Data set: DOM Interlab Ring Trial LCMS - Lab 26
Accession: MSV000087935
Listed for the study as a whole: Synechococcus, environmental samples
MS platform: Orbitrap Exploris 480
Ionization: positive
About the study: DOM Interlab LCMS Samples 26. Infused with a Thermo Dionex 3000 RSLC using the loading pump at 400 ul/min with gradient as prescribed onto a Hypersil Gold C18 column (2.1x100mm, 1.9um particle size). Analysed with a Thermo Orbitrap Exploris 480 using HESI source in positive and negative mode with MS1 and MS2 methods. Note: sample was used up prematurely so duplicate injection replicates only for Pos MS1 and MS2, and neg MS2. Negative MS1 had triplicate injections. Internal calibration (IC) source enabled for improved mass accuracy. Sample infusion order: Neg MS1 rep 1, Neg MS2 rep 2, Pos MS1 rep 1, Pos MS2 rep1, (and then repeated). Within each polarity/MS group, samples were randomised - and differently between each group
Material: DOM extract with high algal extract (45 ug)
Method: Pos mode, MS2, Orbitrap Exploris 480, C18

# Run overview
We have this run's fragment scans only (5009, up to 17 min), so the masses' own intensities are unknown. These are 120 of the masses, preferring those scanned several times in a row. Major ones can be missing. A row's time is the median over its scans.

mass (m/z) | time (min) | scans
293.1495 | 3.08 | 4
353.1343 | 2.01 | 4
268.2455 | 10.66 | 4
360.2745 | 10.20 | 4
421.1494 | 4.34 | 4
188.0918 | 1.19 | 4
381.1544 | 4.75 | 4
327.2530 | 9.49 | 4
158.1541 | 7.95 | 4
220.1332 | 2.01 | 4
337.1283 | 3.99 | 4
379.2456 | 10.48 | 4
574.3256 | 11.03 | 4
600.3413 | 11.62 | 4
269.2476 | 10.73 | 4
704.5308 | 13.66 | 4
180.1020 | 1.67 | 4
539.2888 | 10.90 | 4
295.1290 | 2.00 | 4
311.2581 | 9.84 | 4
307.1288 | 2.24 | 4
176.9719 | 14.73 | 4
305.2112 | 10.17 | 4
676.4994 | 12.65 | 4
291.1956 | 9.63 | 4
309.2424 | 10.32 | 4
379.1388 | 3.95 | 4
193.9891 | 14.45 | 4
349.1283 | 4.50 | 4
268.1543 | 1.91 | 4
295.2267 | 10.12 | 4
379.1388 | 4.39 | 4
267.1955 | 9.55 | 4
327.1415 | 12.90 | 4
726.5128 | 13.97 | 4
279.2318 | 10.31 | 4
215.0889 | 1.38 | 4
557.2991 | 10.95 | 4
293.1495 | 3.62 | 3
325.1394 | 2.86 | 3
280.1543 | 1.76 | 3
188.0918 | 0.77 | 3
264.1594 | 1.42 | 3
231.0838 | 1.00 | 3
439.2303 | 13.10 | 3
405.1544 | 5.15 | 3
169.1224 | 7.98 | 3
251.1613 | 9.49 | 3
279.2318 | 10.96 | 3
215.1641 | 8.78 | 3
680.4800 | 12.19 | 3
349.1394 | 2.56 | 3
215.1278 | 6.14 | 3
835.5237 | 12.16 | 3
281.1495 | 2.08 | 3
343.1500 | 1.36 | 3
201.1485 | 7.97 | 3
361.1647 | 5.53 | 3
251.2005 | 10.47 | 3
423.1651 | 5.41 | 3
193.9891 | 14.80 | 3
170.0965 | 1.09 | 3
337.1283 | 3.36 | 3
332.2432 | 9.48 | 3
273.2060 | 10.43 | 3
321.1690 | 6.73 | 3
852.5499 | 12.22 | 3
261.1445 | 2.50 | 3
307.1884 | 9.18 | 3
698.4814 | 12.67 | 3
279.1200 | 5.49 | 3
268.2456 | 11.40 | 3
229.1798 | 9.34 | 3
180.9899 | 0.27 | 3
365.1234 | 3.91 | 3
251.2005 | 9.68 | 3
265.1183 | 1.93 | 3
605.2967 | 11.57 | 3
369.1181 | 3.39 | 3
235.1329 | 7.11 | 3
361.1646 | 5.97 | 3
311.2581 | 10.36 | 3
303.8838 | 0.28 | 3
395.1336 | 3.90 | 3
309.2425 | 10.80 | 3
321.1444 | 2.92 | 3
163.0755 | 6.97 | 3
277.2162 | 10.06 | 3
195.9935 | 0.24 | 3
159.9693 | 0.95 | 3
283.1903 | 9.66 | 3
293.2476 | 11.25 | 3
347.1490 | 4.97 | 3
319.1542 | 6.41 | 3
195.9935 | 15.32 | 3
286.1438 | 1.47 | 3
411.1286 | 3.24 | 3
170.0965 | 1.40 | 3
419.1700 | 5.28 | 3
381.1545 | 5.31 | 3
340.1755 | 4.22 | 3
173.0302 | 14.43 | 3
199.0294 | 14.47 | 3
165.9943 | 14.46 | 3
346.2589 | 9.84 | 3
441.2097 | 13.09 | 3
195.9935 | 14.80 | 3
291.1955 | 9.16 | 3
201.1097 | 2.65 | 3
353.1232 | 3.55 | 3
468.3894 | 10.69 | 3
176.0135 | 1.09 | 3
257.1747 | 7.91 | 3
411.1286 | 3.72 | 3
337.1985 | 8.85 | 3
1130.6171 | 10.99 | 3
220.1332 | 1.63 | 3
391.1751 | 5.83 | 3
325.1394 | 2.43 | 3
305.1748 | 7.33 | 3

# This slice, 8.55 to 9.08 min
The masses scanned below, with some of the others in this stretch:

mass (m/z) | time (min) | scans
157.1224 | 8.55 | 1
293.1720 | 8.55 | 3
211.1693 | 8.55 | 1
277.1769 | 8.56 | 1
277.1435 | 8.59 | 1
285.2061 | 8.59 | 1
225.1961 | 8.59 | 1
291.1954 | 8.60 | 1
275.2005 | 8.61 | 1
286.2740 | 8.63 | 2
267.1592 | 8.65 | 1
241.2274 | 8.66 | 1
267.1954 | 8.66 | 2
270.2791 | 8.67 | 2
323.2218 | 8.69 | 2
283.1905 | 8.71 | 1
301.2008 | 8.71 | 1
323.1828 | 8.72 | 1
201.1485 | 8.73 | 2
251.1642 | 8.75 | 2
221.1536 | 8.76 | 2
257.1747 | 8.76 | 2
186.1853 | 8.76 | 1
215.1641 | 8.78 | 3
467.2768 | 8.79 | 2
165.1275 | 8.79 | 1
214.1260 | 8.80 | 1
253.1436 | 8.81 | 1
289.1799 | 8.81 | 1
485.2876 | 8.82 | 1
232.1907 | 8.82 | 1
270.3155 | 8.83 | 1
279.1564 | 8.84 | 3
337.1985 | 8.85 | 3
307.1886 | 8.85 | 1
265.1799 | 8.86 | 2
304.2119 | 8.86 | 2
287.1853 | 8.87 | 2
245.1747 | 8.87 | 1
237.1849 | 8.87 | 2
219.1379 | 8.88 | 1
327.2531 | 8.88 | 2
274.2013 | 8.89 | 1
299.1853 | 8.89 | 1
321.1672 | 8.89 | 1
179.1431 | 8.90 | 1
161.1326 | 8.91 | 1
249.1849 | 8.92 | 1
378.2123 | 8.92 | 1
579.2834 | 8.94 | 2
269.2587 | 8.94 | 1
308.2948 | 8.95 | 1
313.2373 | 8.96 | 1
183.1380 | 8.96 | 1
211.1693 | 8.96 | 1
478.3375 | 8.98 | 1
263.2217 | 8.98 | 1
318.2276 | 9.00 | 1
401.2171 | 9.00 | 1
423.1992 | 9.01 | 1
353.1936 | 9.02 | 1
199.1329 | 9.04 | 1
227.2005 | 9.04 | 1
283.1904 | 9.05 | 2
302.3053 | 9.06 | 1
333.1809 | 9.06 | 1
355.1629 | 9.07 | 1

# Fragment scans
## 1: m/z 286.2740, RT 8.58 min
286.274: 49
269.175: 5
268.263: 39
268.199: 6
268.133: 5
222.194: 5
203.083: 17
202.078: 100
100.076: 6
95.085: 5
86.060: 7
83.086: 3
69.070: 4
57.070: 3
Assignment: C17H36NO2+; most likely C17H35NO2 as [M+H]+. No structure assigned.

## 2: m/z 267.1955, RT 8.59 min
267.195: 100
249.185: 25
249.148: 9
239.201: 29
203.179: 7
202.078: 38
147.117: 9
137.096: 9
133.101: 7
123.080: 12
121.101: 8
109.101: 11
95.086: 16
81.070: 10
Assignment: Composition C16H27O3+; not identified further. A better scan would help confirm this.
Fragment ions: 81.070: C6H9+ (C10H18O3 lost); 95.086: C7H11+ (C9H16O3 lost); 109.101: C8H13+ (C8H14O3 lost); 133.101: C10H13+ (C6H14O3 lost); 137.096: C9H13O+ (C7H14O2 lost); 147.117: C11H15+ (C5H12O3 lost); 203.179: C15H23+ (CH2O2 + H2O lost); 239.201: C15H27O2+ (CO lost); 249.185: C16H25O2+ (H2O lost); 267.195: C16H27O3+ precursor

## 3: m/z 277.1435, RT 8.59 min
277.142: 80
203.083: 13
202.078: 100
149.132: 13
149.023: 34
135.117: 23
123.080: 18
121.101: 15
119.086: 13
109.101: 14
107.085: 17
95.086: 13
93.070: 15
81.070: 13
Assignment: C16H21O4+; most likely C16H20O4 as [M+H]+. No structure assigned.
Fragment ions: 81.070: C6H9+ (C10H12O4 lost); 93.070: C7H9+ (C9H12O4 lost); 95.086: C7H11+ (C9H10O4 lost); 107.085: C8H11+ (C8H10O4 lost); 109.101: C8H13+ (C8H8O4 lost); 119.086: C9H11+ (C7H10O4 lost); 135.117: C10H15+ (C6H6O4 lost); 149.023: C8H5O3+ (C8H16O lost); 149.132: C11H17+ (C5H4O4 lost); 277.142: C16H21O4+ precursor

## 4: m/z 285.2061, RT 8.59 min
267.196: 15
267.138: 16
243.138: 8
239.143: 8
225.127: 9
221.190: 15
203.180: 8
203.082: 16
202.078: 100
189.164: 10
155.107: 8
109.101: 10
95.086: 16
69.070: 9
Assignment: Ion formula probably C16H29O4+.

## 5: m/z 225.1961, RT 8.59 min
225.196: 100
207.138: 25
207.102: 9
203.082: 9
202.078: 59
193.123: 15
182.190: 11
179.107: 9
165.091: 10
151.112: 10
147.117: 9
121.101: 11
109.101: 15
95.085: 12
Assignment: Ion formula probably C13H25N2O+. This ion alone may not settle the call.
Fragment ions: 95.085: C7H11+ (C6H14N2O lost); 109.101: C8H13+ (C5H12N2O lost); 147.117: C11H15+; 151.112: C10H15O+ (C3H10N2 lost); 182.190: C12H24N+ (HNCO lost); 225.196: C13H25N2O+ precursor

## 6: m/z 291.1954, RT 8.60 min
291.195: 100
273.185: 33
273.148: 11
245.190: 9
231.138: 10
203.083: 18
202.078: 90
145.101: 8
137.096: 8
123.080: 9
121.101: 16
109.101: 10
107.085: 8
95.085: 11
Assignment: Composition C18H27O3+; not identified further.

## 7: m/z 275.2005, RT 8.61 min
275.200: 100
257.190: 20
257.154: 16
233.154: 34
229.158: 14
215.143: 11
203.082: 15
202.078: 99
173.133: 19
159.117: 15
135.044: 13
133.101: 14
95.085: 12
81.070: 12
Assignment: C18H27O2+; most likely C18H26O2 as [M+H]+. No structure assigned.
Fragment ions: 81.070: C6H9+ (C12H18O2 lost); 95.085: C7H11+ (C11H16O2 lost); 133.101: C10H13+ (C8H14O2 lost); 135.044: C8H7O2+ (C10H20 lost); 159.117: C12H15+ (C6H12O2 lost); 173.133: C13H17+ (C5H10O2 lost); 215.143: C15H19O+ (C3H8O lost); 229.158: C16H21O+ (C2H6O lost); 233.154: C15H21O2+ (C3H6 lost); 257.190: C18H25O+ (H2O lost); 275.200: C18H27O2+ precursor

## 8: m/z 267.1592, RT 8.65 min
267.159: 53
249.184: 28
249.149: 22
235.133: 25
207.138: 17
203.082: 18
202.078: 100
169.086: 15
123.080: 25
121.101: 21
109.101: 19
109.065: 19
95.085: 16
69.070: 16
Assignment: C15H23O4+; most likely C15H22O4 as [M+H]+. No structure assigned.
Fragment ions: 69.070: C5H9+ (C10H14O4 lost); 95.085: C7H11+ (C8H12O4 lost); 109.065: C7H9O+ (C8H14O3 lost); 109.101: C8H13+ (C7H10O4 lost); 169.086: C9H13O3+ (C6H10O lost); 207.138: C13H19O2+ (C2H4O2 lost); 235.133: C14H19O3+ (CH4O lost); 249.149: C15H21O3+ (H2O lost); 267.159: C15H23O4+ precursor

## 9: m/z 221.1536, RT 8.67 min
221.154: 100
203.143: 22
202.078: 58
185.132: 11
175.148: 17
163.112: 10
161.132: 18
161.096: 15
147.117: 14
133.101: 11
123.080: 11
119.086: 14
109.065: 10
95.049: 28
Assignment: Composition C14H21O2+; not identified further.
Fragment ions: 95.049: C6H7O+ (C8H14O lost); 109.065: C7H9O+ (C7H12O lost); 119.086: C9H11+ (C5H10O2 lost); 133.101: C10H13+ (C4H8O2 lost); 147.117: C11H15+ (C3H6O2 lost); 161.096: C11H13O+ (C3H8O lost); 161.132: C12H17+ (C2H4O2 lost); 163.112: C11H15O+ (C3H6O lost); 175.148: C13H19+ (CH2O2 lost); 185.132: C14H17+ (2 H2O lost); 203.143: C14H19O+ (H2O lost); 221.154: C14H21O2+ precursor

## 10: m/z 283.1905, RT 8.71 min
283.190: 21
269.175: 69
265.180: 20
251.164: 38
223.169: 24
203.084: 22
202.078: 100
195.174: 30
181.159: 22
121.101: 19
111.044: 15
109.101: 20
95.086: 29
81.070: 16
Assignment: C16H27O4+; most likely C16H26O4 as [M+H]+. No structure assigned.
Fragment ions: 81.070: C6H9+; 95.086: C7H11+ (C9H16O4 lost); 109.101: C8H13+ (C8H14O4 lost); 111.044: C6H7O2+ (C10H20O2 lost); 181.159: C12H21O+ (C4H6O3 lost); 195.174: C13H23O+ (C3H4O3 lost); 223.169: C14H23O2+ (C2H4O2 lost); 251.164: C15H23O3+ (CH4O lost); 265.180: C16H25O3+ (H2O lost); 269.175: C15H25O4+ (CH2 lost); 283.190: C16H27O4+ precursor

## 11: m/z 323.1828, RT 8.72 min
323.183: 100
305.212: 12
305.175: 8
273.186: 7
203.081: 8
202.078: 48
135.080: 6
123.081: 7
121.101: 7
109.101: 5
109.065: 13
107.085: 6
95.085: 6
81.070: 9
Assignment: Composition C16H28NaO5+; not identified further. This ion alone may not settle the call.

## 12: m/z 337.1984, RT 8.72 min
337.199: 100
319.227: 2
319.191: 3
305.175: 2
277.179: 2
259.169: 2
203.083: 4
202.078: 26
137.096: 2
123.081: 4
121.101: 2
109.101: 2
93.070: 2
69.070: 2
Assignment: Ion formula probably C17H30NaO5+.

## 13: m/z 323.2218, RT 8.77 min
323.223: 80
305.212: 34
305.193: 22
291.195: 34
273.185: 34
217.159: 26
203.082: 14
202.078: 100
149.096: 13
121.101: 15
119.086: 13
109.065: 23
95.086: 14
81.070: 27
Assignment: Ion formula probably C19H31O4+. A better scan would help confirm this.
Fragment ions: 81.070: C6H9+; 95.086: C7H11+; 109.065: C7H9O+; 119.086: C9H11+; 149.096: C10H13O+ (C9H18O3 lost); 217.159: C15H21O+ (C4H10O3 lost); 273.185: C18H25O2+; 291.195: C18H27O3+ (CH4O lost); 305.212: C19H29O3+ (H2O lost); 323.223: C19H31O4+ precursor

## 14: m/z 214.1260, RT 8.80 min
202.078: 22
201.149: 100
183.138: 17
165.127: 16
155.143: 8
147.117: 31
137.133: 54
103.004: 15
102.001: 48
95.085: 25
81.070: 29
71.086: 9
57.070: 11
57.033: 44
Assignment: C11H20NOS+; most likely C11H19NOS as [M+H]+. No structure assigned.
Fragment ions: 57.033: C3H5O+ (C8H15NS lost); 57.070: C4H9+ (C7H11NOS lost); 71.086: C5H11+ (C6H9NOS lost); 81.070: C6H9+ (C5H11NOS lost); 95.085: C7H11+ (C4H9NOS lost); 102.001: C3H4NOS+ (C8H16 lost); 137.133: C10H17+ (CH3NOS lost); 147.117: C11H15+; 155.143: C10H19O+ (CHNS lost); 165.127: C11H17O+ (H3NS lost)

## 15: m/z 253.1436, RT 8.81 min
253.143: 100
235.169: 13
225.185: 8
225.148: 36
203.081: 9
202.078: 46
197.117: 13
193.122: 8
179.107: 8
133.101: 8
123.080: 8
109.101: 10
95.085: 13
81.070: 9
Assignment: C14H21O4+; most likely C14H20O4 as [M+H]+. No structure assigned.
Fragment ions: 81.070: C6H9+ (C8H12O4 lost); 95.085: C7H11+ (C7H10O4 lost); 109.101: C8H13+ (C6H8O4 lost); 133.101: C10H13+ (C4H8O4 lost); 179.107: C11H15O2+ (C3H6O2 lost); 193.122: C12H17O2+ (C2H4O2 lost); 197.117: C11H17O3+ (C3H4O lost); 225.148: C13H21O3+ (CO lost); 253.143: C14H21O4+ precursor

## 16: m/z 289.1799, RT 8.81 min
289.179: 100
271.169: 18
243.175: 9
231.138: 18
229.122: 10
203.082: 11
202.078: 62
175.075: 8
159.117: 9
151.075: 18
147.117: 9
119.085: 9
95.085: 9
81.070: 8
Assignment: C18H25O3+; most likely C18H24O3 as [M+H]+. No structure assigned.
Fragment ions: 81.070: C6H9+; 95.085: C7H11+ (C11H14O3 lost); 119.085: C9H11+ (C9H14O3 lost); 147.117: C11H15+ (C7H10O3 lost); 151.075: C9H11O2+ (C9H14O lost); 159.117: C12H15+ (C6H10O3 lost); 175.075: C11H11O2+ (C7H14O lost); 229.122: C15H17O2+ (C3H8O lost); 231.138: C15H19O2+ (C3H6O lost); 243.175: C17H23O+ (CH2O2 lost); 271.169: C18H23O2+ (H2O lost); 289.179: C18H25O3+ precursor

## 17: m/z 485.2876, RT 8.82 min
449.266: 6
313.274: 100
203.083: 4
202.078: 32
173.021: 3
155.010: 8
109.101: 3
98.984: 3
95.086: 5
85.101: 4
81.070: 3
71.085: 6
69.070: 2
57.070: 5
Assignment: A weak lead: LPG 16:0, C22H45O9P, [M+H]+.
Fragment ions: 57.070: C4H9+; 71.085: C5H11+; 85.101: C6H13+; 95.086: C7H11+; 155.010: C3H8O5P+; 313.274: C19H37O3+ (C3H9O6P lost); 449.266: C22H42O7P+ (2 H2O lost)

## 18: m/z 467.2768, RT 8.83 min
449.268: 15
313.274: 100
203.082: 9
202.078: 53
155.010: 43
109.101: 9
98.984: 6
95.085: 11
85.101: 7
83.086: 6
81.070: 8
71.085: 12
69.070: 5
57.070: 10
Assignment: Elutes with scan 17, and the two masses fit one molecule, C22H45O9P, as [M+H]+ there and [M+H-H2O]+ here. So this ion is probably C22H44O8P+.
Fragment ions: 57.070: C4H9+; 69.070: C5H9+; 71.085: C5H11+; 81.070: C6H9+; 83.086: C6H11+; 85.101: C6H13+; 95.085: C7H11+; 98.984: H4O4P+; 109.101: C8H13+; 155.010: C3H8O5P+; 313.274: C19H37O3+ (C3H7O5P lost)

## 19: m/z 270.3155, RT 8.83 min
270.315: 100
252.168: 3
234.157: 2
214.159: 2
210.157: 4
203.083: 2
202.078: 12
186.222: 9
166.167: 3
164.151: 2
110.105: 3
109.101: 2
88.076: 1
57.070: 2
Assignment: Ion formula probably C18H40N+.

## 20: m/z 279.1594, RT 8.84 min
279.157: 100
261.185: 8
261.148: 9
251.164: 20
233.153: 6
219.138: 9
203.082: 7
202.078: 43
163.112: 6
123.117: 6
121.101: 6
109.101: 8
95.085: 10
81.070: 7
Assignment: Losses from the precursor: H2O to 261.148, CO to 251.164, CH2O2 to 233.153, C2H4O2 to 219.138. Low-mass fragments fit 163.112 C11H15O+, 123.117 C9H15+, 109.101 C8H13+, 95.085 C7H11+, 81.070 C6H9+.

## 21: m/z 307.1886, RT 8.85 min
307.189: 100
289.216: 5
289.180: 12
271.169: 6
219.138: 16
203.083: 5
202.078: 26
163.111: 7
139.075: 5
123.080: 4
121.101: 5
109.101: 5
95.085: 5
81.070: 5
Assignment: Ion formula probably C16H28NaO4+.
Fragment ions: 81.070: C6H9+; 95.085: C7H11+; 109.101: C8H13+ (C8H15NaO4 lost); 139.075: C8H11O2+ (C8H17NaO2 lost); 163.111: C11H15O+; 219.138: C14H19O2+; 307.189: C16H28NaO4+ precursor

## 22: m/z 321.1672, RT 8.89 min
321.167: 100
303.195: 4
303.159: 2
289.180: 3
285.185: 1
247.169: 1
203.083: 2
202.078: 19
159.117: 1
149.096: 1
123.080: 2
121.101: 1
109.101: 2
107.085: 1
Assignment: Composition C16H26NaO5+; not identified further. This ion alone may not settle the call.

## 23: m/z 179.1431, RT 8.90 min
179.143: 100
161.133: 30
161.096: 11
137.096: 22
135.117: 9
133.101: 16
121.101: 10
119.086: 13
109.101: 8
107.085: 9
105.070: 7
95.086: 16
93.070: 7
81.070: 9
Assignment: Composition C12H19O+; not identified further.
Fragment ions: 81.070: C6H9+ (C6H10O lost); 93.070: C7H9+ (C5H10O lost); 95.086: C7H11+ (C5H8O lost); 105.070: C8H9+ (C4H10O lost); 107.085: C8H11+ (C4H8O lost); 109.101: C8H13+ (C4H6O lost); 119.086: C9H11+ (C3H8O lost); 133.101: C10H13+ (C2H6O lost); 135.117: C10H15+ (C2H4O lost); 137.096: C9H13O+ (C3H6 lost); 161.133: C12H17+ (H2O lost); 179.143: C12H19O+ precursor

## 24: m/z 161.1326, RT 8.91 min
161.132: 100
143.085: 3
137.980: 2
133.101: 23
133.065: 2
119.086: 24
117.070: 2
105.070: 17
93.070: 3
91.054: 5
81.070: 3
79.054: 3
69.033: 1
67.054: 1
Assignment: Composition C12H17+; not identified further.
Fragment ions: 67.054: C5H7+ (C7H10 lost); 79.054: C6H7+ (C6H10 lost); 81.070: C6H9+ (C6H8 lost); 91.054: C7H7+ (C5H10 lost); 93.070: C7H9+ (C5H8 lost); 105.070: C8H9+ (C4H8 lost); 117.070: C9H9+ (C3H8 lost); 119.086: C9H11+ (C3H6 lost); 133.101: C10H13+ (C2H4 lost); 161.132: C12H17+ precursor

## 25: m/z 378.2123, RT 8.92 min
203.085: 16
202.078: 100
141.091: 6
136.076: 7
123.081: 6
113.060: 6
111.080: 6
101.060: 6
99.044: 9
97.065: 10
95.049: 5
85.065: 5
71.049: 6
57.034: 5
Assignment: Ion formula probably C17H32NO8+.
Structure candidates for C17H28O8 [M+NH4]+, most likely first: 19% C(OCC(COCC1CO1)(COCC1CO1)COCC1CO1)C1CO1; 81% none of these
Fragment ions: 57.034: C3H5O+; 71.049: C4H7O+; 85.065: C5H9O+; 95.049: C6H7O+; 97.065: C6H9O+; 99.044: C5H7O2+; 101.060: C5H9O2+; 111.080: C7H11O+; 113.060: C6H9O2+; 141.091: C8H13O2+

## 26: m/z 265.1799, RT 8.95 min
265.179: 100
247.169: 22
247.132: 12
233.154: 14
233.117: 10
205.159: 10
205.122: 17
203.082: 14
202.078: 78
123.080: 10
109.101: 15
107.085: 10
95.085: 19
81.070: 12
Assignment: C16H25O3+; most likely C16H24O3 as [M+H]+. No structure assigned.
Fragment ions: 81.070: C6H9+ (C10H16O3 lost); 95.085: C7H11+ (C9H14O3 lost); 107.085: C8H11+ (C8H14O3 lost); 109.101: C8H13+ (C8H12O3 lost); 205.122: C13H17O2+ (C3H8O lost); 205.159: C14H21O+ (C2H4O2 lost); 233.154: C15H21O2+ (CH4O lost); 247.169: C16H23O2+ (H2O lost); 265.179: C16H25O3+ precursor

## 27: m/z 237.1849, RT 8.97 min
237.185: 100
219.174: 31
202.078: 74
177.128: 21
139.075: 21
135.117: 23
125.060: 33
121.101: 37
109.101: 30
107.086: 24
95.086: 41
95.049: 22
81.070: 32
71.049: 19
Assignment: C15H25O2+; most likely C15H24O2 as [M+H]+. No structure assigned.
Fragment ions: 71.049: C4H7O+ (C11H18O lost); 81.070: C6H9+ (C9H16O2 lost); 95.049: C6H7O+ (C9H18O lost); 95.086: C7H11+ (C8H14O2 lost); 107.086: C8H11+ (C7H14O2 lost); 109.101: C8H13+ (C7H12O2 lost); 125.060: C7H9O2+ (C8H16 lost); 135.117: C10H15+ (C5H10O2 lost); 139.075: C8H11O2+ (C7H14 lost); 177.128: C12H17O+ (C3H8O lost); 219.174: C15H23O+ (H2O lost); 237.185: C15H25O2+ precursor

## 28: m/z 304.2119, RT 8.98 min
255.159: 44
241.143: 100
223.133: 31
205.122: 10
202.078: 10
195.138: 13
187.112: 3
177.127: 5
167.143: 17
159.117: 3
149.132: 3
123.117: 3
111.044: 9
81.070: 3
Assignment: Composition C15H30NO5+; not identified further.
Fragment ions: 111.044: C6H7O2+; 167.143: C11H19O+ (C4H11NO4 lost); 177.127: C12H17O+; 195.138: C12H19O2+; 205.122: C13H17O2+; 223.133: C13H19O3+; 241.143: C13H21O4+; 255.159: C14H23O4+

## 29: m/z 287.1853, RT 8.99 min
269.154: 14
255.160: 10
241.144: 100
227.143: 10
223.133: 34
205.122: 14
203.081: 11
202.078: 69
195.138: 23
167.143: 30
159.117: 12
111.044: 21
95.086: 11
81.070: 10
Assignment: C15H27O5+; most likely C15H26O5 as [M+H]+. No structure assigned.
Fragment ions: 81.070: C6H9+; 95.086: C7H11+ (C8H16O5 lost); 111.044: C6H7O2+ (C9H20O3 lost); 159.117: C12H15+; 167.143: C11H19O+ (C4H8O4 lost); 195.138: C12H19O2+ (C3H8O3 lost); 205.122: C13H17O2+; 223.133: C13H19O3+; 241.144: C13H21O4+ (C2H6O lost); 255.160: C14H23O4+ (CH4O lost)

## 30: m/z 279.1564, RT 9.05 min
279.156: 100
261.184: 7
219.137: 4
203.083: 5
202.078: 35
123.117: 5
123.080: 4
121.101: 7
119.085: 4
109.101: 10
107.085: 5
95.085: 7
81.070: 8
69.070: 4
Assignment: C14H24NaO4+; most likely C14H24O4 as [M+Na]+. No structure assigned.
Fragment ions: 69.070: C5H9+; 81.070: C6H9+ (C8H15NaO4 lost); 95.085: C7H11+ (C7H13NaO4 lost); 107.085: C8H11+ (C6H13NaO4 lost); 109.101: C8H13+ (C6H11NaO4 lost); 119.085: C9H11+; 123.117: C9H15+ (C5H9NaO4 lost); 219.137: C14H19O2+; 279.156: C14H24NaO4+ precursor

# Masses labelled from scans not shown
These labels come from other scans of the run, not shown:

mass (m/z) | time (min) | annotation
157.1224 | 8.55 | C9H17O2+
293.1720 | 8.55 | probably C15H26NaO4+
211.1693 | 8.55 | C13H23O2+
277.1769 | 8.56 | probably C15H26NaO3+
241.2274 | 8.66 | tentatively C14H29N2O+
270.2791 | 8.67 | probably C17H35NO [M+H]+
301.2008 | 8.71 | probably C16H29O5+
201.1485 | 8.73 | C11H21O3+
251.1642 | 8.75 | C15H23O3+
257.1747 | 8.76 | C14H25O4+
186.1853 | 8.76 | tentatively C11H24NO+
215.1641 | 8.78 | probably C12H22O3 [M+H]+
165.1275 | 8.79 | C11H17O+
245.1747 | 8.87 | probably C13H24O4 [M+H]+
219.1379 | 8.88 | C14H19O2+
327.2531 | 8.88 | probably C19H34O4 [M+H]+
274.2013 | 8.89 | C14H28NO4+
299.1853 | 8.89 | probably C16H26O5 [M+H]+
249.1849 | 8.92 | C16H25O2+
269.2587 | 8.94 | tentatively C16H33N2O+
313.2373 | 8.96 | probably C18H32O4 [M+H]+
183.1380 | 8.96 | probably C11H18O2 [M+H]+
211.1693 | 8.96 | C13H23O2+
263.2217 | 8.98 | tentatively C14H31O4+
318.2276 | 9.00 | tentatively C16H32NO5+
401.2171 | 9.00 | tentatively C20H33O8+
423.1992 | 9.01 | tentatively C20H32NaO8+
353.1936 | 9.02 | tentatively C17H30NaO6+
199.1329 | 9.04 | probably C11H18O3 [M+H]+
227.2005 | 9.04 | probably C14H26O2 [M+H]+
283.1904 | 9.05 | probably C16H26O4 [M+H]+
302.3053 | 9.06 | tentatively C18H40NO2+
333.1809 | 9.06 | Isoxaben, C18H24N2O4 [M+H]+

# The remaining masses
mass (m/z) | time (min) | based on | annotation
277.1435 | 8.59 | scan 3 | probably C16H20O4 [M+H]+
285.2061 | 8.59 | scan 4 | tentatively C16H29O4+
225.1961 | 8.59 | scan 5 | tentatively C13H25N2O+
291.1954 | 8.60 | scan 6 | probably C18H27O3+
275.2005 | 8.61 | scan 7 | probably C18H26O2 [M+H]+
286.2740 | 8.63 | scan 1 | probably C17H35NO2 [M+H]+
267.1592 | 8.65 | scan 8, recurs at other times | probably C15H22O4 [M+H]+ (perhaps background, or a peak's tail)
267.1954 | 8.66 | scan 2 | probably C16H27O3+
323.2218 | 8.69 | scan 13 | tentatively C19H31O4+
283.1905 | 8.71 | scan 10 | probably C16H26O4 [M+H]+
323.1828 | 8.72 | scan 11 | probably C16H28NaO5+
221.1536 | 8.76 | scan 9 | C14H21O2+
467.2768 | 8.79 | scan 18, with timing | probably [M+H-H2O]+ of the molecule that gives 485.2876 (tentatively LPG 16:0)
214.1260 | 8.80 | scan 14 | probably C11H19NOS [M+H]+
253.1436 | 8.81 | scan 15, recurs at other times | probably C14H20O4 [M+H]+ (perhaps background, or a peak's tail)
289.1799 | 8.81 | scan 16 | probably C18H24O3 [M+H]+
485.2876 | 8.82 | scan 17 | tentatively LPG 16:0, C22H45O9P [M+H]+
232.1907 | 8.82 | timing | probably [M+NH4]+ of the molecule that gives 215.1641 (C12H22O3)
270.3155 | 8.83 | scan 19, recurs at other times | tentatively C18H40N+ (perhaps background, or a peak's tail)
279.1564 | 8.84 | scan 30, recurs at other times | probably C14H24O4 [M+Na]+ (perhaps background, or a peak's tail)
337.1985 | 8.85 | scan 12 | tentatively C17H30NaO5+
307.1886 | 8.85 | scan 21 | tentatively C16H28NaO4+
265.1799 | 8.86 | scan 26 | probably C16H24O3 [M+H]+
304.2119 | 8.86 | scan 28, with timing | probably [M+NH4]+ of the molecule that gives 287.1853 (C15H26O5)
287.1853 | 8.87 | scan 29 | probably C15H26O5 [M+H]+
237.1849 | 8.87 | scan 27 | probably C15H24O2 [M+H]+
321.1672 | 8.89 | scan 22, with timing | probably [M+Na]+ of the molecule that gives 299.1853 (C16H26O5)
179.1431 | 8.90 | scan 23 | C12H19O+
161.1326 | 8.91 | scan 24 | C12H17+
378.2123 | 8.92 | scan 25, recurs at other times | tentatively C17H32NO8+ (perhaps background, or a peak's tail)
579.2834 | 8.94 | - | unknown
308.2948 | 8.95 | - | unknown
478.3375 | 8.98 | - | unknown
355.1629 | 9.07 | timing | probably [M+Na]+ of the molecule that gives 333.1809 (Isoxaben)

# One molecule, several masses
- At 8.78 min, 2 masses probably come from one molecule, C12H22O3: 215.1641 [M+H]+ and 232.1907 [M+NH4]+.
- At 8.82 min, 2 masses probably come from one molecule, tentatively LPG 16:0 (C22H45O9P): 485.2876 [M+H]+ and 467.2768 [M+H-H2O]+.
- At 8.87 min, 2 masses probably come from one molecule, C15H26O5: 287.1853 [M+H]+ and 304.2119 [M+NH4]+.
- At 8.89 min, 2 masses probably come from one molecule, C16H26O5: 299.1853 [M+H]+ and 321.1672 [M+Na]+.
- At 9.06 min, 2 masses probably come from one molecule, Isoxaben (C18H24N2O4): 333.1809 [M+H]+ and 355.1629 [M+Na]+.